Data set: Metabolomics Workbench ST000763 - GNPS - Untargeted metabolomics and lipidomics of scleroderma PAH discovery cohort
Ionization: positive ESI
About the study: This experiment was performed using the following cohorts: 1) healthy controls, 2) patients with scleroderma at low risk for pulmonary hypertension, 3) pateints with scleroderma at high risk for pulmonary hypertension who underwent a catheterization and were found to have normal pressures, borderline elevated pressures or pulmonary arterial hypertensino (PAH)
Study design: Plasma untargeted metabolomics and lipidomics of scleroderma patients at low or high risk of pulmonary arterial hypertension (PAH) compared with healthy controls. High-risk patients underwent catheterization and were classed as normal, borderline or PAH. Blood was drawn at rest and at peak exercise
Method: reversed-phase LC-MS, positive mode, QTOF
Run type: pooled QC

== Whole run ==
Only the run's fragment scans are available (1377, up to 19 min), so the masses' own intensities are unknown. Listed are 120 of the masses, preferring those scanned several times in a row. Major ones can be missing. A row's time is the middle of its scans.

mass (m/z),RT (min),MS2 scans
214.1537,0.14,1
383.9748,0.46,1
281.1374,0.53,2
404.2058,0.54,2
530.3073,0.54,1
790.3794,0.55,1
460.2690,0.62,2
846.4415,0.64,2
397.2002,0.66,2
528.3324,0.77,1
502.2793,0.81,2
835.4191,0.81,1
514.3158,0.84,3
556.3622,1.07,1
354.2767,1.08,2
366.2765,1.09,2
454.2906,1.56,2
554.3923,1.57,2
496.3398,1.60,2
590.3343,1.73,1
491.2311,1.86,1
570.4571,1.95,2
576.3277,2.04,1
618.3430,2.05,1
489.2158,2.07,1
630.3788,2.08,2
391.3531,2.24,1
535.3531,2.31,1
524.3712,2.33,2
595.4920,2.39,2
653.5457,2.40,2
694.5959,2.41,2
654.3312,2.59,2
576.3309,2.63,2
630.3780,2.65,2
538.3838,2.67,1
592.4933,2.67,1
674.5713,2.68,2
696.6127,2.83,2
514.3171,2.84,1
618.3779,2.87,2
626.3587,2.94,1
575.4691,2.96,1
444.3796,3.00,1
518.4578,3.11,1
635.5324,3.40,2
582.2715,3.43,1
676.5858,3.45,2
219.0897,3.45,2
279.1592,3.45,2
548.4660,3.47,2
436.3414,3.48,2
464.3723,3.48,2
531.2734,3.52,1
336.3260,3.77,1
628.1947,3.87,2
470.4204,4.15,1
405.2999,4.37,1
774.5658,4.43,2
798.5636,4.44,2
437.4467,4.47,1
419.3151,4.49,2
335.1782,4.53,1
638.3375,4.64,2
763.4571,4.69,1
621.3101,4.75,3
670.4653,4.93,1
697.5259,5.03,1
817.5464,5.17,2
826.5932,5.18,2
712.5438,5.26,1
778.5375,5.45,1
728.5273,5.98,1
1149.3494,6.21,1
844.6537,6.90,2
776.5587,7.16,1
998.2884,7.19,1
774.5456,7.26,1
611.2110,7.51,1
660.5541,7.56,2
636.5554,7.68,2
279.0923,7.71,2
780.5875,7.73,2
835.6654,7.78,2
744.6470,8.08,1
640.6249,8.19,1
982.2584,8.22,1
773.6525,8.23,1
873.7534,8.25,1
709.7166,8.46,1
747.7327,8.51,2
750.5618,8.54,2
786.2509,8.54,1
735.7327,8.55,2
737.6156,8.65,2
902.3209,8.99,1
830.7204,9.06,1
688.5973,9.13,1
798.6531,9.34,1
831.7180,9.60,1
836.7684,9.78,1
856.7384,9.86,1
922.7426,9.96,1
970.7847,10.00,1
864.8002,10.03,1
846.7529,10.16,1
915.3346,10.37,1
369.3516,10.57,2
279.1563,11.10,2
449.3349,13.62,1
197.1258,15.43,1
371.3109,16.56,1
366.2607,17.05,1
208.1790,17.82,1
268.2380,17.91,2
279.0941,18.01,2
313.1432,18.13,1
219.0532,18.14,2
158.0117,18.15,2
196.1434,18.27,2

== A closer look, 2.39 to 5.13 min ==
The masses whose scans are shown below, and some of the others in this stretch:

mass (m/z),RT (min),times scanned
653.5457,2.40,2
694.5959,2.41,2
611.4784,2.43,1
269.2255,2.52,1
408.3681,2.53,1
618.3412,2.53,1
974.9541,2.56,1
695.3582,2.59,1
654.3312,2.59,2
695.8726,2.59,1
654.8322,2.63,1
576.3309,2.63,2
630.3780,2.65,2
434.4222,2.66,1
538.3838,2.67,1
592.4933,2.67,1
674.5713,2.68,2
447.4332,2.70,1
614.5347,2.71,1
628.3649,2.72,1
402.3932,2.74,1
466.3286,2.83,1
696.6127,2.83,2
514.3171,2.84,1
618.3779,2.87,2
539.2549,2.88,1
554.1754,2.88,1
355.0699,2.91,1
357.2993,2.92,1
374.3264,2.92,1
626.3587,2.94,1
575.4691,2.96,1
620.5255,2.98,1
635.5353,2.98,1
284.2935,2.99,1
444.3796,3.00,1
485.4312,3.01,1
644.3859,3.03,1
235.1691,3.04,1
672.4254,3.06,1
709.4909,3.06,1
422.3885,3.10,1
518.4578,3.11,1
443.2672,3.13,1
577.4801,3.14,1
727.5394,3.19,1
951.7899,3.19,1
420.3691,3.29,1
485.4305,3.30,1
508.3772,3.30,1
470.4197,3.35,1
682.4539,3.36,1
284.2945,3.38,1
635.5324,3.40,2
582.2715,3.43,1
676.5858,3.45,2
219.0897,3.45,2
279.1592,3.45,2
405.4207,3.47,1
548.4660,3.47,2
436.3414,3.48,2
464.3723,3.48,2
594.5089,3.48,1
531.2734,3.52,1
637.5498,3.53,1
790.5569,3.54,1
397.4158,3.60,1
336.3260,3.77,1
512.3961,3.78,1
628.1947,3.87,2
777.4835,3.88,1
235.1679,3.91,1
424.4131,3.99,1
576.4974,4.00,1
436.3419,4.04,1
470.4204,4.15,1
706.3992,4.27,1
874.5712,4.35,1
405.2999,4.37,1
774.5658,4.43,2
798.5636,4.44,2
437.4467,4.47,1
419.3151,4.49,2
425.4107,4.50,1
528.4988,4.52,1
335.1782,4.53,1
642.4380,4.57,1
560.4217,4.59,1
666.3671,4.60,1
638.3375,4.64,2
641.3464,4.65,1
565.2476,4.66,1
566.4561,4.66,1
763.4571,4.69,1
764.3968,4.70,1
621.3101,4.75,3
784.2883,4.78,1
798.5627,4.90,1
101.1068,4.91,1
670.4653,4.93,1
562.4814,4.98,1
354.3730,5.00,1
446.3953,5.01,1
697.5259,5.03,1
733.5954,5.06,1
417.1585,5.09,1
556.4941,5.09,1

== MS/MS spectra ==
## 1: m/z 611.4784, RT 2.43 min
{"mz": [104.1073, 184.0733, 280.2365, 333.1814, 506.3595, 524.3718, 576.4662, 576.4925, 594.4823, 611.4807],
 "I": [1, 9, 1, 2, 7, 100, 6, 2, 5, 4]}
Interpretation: Candidate ion formulas, none certain: C38H63N2O4+ 0.10.

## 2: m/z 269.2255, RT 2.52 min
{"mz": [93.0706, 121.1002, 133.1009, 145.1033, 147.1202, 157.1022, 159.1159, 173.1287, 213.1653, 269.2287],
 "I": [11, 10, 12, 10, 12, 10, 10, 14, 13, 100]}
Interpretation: By mass alone: 157.1022 C12H13+, 133.1009 C10H13+, 93.0706 C7H9+.

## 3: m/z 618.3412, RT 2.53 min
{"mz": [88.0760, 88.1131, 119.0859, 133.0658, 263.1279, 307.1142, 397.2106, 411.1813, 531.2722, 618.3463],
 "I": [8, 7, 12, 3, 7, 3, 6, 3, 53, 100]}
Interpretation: By mass alone: 119.0859 C9H11+, 88.1131 C5H14N+, 88.0760 C4H10NO+.

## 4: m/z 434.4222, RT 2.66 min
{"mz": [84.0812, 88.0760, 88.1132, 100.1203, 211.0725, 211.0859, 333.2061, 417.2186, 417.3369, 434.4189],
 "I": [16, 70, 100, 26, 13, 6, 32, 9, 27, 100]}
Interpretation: By mass alone: 88.0760 C4H10NO+, 84.0812 C5H10N+. Commonly read as 84.0812 (lysine or pipecolate immonium), though other structures fit.

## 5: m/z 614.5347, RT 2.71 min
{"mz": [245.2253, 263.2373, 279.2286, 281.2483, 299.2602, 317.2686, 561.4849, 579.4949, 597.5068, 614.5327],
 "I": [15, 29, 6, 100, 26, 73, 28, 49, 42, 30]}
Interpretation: Likely formula C36H68O6 ([M+NH4]+, ion C36H72NO6+).
Peak assignments: 614.5327 C36H72NO6+ (precursor); 597.5068 C36H69O6+ loss of NH3; 317.2686 C18H37O4+; 299.2602 C18H35O3+; 281.2483 C18H33O2+; 263.2373 C18H31O+

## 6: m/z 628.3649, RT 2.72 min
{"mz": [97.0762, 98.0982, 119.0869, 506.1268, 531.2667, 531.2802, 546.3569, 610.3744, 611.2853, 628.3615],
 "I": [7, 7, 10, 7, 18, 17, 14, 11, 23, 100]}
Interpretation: By mass alone: 97.0762 C5H9N2+.

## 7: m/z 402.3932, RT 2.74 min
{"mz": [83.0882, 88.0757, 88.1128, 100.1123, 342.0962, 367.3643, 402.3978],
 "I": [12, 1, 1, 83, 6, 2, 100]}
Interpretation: Candidate ion formulas, none certain: C24H52NO3+ 0.38. By mass alone: 100.1123 C6H14N+.

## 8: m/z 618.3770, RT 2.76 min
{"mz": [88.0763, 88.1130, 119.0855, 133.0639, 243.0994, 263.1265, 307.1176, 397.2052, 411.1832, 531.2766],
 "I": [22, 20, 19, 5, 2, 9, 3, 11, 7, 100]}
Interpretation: By mass alone: 119.0855 C9H11+, 88.1130 C5H14N+, 88.0763 C4H10NO+.

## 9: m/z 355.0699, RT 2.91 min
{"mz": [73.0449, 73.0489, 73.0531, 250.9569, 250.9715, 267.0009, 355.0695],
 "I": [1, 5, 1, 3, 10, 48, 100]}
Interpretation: Reads as siloxane background ion.

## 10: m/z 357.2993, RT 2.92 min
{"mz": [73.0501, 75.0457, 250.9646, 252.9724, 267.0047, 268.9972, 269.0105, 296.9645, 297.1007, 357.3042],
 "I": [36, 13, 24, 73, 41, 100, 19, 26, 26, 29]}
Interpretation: The ion is C21H41O4+. A better scan would help confirm this.

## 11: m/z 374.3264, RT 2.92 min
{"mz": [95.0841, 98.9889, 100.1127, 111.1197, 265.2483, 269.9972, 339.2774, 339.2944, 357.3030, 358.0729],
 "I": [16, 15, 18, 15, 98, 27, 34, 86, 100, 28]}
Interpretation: The ion is C21H44NO4+. A better scan would help confirm this.

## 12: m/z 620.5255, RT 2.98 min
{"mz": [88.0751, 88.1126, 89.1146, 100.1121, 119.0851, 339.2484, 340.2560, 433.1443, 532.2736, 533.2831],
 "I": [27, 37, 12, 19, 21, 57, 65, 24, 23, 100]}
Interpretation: By mass alone: 119.0851 C9H11+, 100.1121 C6H14N+, 88.1126 C5H14N+, 88.0751 C4H10NO+.

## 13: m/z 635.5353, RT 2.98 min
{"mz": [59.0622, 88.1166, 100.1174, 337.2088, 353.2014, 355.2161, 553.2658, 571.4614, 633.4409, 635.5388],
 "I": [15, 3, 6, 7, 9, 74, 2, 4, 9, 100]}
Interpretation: Ion formula probably C38H71N2O5+. This ion alone may not settle the call.

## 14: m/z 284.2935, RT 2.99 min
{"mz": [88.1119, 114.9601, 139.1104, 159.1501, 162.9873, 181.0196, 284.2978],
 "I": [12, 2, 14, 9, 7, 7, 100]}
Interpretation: By mass alone: 88.1119 C5H14N+.

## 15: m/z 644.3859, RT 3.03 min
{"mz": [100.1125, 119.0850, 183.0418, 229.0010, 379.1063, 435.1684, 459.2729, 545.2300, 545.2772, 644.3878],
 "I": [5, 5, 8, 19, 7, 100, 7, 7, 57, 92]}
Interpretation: By mass alone: 119.0850 C9H11+, 100.1125 C6H14N+.

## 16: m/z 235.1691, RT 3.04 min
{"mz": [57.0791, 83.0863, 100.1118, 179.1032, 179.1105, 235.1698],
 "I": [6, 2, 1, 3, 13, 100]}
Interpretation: The ion is C15H23O2+. A better scan would help confirm this.

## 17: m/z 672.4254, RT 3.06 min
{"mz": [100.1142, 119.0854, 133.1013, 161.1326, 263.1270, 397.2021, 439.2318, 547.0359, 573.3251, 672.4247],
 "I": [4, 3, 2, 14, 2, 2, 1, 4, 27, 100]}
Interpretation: By mass alone: 161.1326 C12H17+, 133.1013 C10H13+, 119.0854 C9H11+.

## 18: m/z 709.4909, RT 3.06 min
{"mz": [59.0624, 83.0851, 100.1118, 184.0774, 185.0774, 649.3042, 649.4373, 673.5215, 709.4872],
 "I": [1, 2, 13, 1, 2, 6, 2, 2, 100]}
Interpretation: By mass alone: 100.1118 C6H14N+, 83.0851 C6H11+.

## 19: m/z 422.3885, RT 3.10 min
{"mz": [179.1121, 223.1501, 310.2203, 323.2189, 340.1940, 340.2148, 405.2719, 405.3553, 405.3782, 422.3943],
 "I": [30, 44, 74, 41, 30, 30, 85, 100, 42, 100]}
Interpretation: No confident match or formula.

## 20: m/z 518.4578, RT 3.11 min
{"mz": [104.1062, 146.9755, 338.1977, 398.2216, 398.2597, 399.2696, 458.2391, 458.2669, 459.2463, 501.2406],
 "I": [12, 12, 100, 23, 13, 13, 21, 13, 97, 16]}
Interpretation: By mass alone: 104.1062 C5H14NO+.

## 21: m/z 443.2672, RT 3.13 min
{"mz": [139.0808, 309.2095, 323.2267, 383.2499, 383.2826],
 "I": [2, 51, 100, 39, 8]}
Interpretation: Candidate ion formulas, none certain: C20H45O6P2+ 0.09.

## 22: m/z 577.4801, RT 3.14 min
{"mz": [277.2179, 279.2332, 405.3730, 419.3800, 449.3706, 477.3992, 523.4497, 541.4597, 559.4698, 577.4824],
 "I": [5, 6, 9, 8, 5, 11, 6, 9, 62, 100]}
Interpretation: Likely formula C36H64O5 ([M+H]+, ion C36H65O5+). A better scan would help confirm this.
Peak assignments: 577.4824 C36H65O5+ (precursor); 559.4698 C36H63O4+ loss of H2O; 541.4597 C36H61O3+ loss of 2 H2O; 523.4497 C36H59O2+ loss of 3 H2O; 405.3730 C27H49O2+ loss of C9H16O3; 279.2332 C18H31O2+; 277.2179 C18H29O2+

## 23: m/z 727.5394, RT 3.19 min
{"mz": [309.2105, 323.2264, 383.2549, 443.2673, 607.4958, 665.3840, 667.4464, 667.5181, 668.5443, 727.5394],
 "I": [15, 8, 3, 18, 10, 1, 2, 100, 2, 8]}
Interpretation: Candidate ion formulas, none certain: C40H76N2O7P+ 0.12. Mass differences fit C2H4O2 to 667.5181.

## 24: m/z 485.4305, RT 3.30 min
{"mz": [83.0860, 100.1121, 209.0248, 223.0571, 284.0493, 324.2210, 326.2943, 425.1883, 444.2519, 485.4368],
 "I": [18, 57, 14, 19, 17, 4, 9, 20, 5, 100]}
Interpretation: By mass alone: 100.1121 C6H14N+, 83.0860 C6H11+.

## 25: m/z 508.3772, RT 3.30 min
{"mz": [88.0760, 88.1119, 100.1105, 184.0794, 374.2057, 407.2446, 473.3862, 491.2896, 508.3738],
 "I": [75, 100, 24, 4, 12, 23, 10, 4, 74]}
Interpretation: Candidate ion formulas, none certain: C33H50NO3+ 0.38. By mass alone: 88.1119 C5H14N+, 88.0760 C4H10NO+.

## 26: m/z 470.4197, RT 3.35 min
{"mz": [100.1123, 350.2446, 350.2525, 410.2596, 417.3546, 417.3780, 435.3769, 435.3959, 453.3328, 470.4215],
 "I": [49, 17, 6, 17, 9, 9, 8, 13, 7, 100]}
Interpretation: The ion is C28H56NO4+. A better scan would help confirm this.

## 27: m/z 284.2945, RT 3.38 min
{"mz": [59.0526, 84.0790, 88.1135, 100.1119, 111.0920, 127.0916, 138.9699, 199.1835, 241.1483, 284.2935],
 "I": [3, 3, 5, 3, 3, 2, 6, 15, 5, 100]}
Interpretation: Likely formula C18H37NO ([M+H]+, ion C18H38NO+).

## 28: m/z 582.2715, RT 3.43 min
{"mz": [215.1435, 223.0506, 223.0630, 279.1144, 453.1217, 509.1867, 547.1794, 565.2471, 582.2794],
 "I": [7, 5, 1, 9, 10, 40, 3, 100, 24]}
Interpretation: Ion formula probably C29H46NO7P2+.
Peak assignments: 582.2794 C29H46NO7P2+ (precursor); 565.2471 C29H43O7P2+ loss of NH3; 509.1867 C25H35O7P2+ loss of C4H11N; 453.1217 C21H27O7P2+ loss of C8H19N; 279.1144 C15H20O3P+; 223.0506 C4H17O6P2+; 215.1435 C15H19O+

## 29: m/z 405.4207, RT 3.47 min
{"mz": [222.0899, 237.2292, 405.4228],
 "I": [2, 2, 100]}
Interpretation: Ion formula probably C27H53N2+. A better scan would help confirm this.

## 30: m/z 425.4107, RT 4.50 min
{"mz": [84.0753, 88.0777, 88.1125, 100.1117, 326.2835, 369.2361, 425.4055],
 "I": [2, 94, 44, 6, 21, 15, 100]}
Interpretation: By mass alone: 100.1117 C6H14N+, 88.1125 C5H14N+.

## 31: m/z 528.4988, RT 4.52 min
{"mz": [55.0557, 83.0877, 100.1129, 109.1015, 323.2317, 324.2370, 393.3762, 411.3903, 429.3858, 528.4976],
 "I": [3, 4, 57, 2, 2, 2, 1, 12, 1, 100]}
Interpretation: Candidate ion formulas, none certain: C32H66NO4+ 0.69. By mass alone: 100.1129 C6H14N+.

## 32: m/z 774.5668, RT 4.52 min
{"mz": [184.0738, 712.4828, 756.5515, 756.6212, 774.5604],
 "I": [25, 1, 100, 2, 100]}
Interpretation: Likely the lipid PC 34:2;O (C42H80NO9P, [M+H]+).
Peak assignments: 774.5604 C42H81NO9P+ (precursor); 756.5515 C42H79NO8P+ loss of H2O; 184.0738 C5H15NO4P+

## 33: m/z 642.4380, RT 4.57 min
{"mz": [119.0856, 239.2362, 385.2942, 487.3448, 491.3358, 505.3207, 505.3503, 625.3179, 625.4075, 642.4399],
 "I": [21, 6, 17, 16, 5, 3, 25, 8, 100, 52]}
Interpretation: Candidate ion formulas, none certain: C38H60NO7+ 0.23. By mass alone: 119.0856 C9H11+.

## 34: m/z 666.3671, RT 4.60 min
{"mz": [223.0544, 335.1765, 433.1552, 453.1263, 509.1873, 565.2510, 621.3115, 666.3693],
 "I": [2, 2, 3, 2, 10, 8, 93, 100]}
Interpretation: Candidate ion formulas, none certain: C31H56NO14+ 0.35. Mass differences fit C2H7N to 621.3115.

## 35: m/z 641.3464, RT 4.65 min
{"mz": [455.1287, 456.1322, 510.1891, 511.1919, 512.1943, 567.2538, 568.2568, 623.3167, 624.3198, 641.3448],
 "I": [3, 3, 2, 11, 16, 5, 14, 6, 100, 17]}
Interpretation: Mass differences fit NH3 to 624.3198.

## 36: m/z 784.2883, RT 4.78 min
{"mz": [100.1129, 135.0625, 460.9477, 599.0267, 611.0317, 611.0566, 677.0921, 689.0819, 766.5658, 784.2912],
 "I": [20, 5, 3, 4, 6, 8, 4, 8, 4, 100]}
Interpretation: By mass alone: 100.1129 C6H14N+.

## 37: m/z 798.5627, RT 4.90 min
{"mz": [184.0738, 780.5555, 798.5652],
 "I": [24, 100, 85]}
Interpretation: Likely formula C44H80NO9P ([M+H]+, ion C44H81NO9P+).
Peak assignments: 798.5652 C44H81NO9P+ (precursor); 780.5555 C44H79NO8P+ loss of H2O; 184.0738 C5H15NO4P+

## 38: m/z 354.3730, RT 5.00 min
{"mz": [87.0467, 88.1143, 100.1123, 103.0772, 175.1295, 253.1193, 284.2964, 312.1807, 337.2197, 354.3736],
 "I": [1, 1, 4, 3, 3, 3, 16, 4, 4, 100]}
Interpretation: Ion formula probably C23H48NO+.
Peak assignments: 354.3736 C23H48NO+ (precursor); 284.2964 C18H38NO+ loss of C5H10; 100.1123 C6H14N+
Possible structures for C23H47NO [M+H]+ (probability): 0.11 N-pentan-3-yloctadecanamide, CCCCCCCCCCCCCCCCCC(=O)NC(CC)CC; 0.06 amylamine-C18:0, CCCCCCCCCCCCCCCCCC(=O)NCCCCC; 0.83 something else

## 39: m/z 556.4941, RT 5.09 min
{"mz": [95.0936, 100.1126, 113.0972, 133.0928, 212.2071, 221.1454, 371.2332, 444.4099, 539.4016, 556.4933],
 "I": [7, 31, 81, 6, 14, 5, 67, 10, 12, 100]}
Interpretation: By mass alone: 100.1126 C6H14N+.

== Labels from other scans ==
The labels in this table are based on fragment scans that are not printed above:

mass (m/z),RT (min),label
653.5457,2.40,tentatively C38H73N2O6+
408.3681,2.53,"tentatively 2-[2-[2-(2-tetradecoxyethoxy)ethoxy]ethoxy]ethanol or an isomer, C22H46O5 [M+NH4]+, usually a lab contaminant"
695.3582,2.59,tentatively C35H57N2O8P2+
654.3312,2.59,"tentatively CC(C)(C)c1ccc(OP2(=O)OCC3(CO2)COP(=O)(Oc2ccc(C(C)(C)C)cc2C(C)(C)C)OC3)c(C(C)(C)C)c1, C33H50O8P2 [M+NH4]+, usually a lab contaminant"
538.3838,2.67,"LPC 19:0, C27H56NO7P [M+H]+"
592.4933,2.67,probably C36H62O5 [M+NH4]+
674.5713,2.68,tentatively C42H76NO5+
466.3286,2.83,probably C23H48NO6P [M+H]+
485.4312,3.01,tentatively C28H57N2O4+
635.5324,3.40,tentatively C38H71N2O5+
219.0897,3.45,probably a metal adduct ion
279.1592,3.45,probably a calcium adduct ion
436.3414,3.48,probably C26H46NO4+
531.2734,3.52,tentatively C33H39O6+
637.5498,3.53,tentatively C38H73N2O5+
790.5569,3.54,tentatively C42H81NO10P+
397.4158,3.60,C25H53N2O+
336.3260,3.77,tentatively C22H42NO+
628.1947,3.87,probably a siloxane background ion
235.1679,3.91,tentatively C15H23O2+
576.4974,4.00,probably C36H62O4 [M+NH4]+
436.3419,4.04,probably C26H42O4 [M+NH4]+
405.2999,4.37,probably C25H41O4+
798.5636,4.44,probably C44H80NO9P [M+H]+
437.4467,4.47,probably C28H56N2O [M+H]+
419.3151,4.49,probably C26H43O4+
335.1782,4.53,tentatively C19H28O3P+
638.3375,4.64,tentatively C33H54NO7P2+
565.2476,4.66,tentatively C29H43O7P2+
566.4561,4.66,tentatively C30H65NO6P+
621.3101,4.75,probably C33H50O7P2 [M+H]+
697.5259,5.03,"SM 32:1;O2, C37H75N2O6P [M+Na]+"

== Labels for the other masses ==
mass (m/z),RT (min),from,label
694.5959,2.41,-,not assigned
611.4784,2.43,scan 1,not assigned
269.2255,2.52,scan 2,not assigned
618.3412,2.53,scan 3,not assigned
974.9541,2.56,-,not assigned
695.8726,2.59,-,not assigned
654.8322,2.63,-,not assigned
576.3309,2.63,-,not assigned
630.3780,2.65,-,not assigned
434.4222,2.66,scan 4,not assigned
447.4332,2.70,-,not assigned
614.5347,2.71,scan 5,probably C36H68O6 [M+NH4]+
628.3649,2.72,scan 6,not assigned
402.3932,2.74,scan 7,not assigned
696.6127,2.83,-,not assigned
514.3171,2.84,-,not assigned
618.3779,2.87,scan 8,not assigned
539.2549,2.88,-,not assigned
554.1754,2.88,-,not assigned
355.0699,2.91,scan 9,probably a siloxane background ion
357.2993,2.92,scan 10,probably C21H41O4+
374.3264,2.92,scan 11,probably C21H44NO4+
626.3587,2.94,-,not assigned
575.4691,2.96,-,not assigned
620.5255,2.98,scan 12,not assigned
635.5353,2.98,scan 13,tentatively C38H71N2O5+
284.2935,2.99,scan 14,not assigned
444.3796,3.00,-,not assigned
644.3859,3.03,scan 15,not assigned
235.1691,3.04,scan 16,probably C15H23O2+
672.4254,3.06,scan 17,not assigned
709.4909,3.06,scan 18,not assigned
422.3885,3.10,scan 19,not assigned
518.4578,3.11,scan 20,not assigned
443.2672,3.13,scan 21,not assigned
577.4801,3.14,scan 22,probably C36H64O5 [M+H]+
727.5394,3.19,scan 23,not assigned
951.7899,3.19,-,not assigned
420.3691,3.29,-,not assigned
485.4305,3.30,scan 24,not assigned
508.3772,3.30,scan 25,not assigned
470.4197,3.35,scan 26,probably C28H56NO4+
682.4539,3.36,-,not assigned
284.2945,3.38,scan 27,probably C18H37NO [M+H]+
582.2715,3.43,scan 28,tentatively C29H46NO7P2+
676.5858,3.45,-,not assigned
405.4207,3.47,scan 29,tentatively C27H53N2+
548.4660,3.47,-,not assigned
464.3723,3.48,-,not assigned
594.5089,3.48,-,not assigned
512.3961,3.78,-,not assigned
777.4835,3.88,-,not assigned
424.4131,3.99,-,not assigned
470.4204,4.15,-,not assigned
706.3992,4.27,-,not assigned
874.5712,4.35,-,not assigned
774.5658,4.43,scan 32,"likely PC 34:2;O, C42H80NO9P [M+H]+"
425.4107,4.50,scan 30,not assigned
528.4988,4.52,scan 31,not assigned
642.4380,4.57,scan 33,not assigned
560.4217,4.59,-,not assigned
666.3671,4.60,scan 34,not assigned
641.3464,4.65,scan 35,not assigned
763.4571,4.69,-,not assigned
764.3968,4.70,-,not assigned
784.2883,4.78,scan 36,not assigned
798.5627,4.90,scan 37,probably C44H80NO9P [M+H]+
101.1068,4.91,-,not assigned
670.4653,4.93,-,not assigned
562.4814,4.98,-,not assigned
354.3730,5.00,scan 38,tentatively C23H48NO+
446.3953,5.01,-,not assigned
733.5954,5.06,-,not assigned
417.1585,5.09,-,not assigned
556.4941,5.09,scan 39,not assigned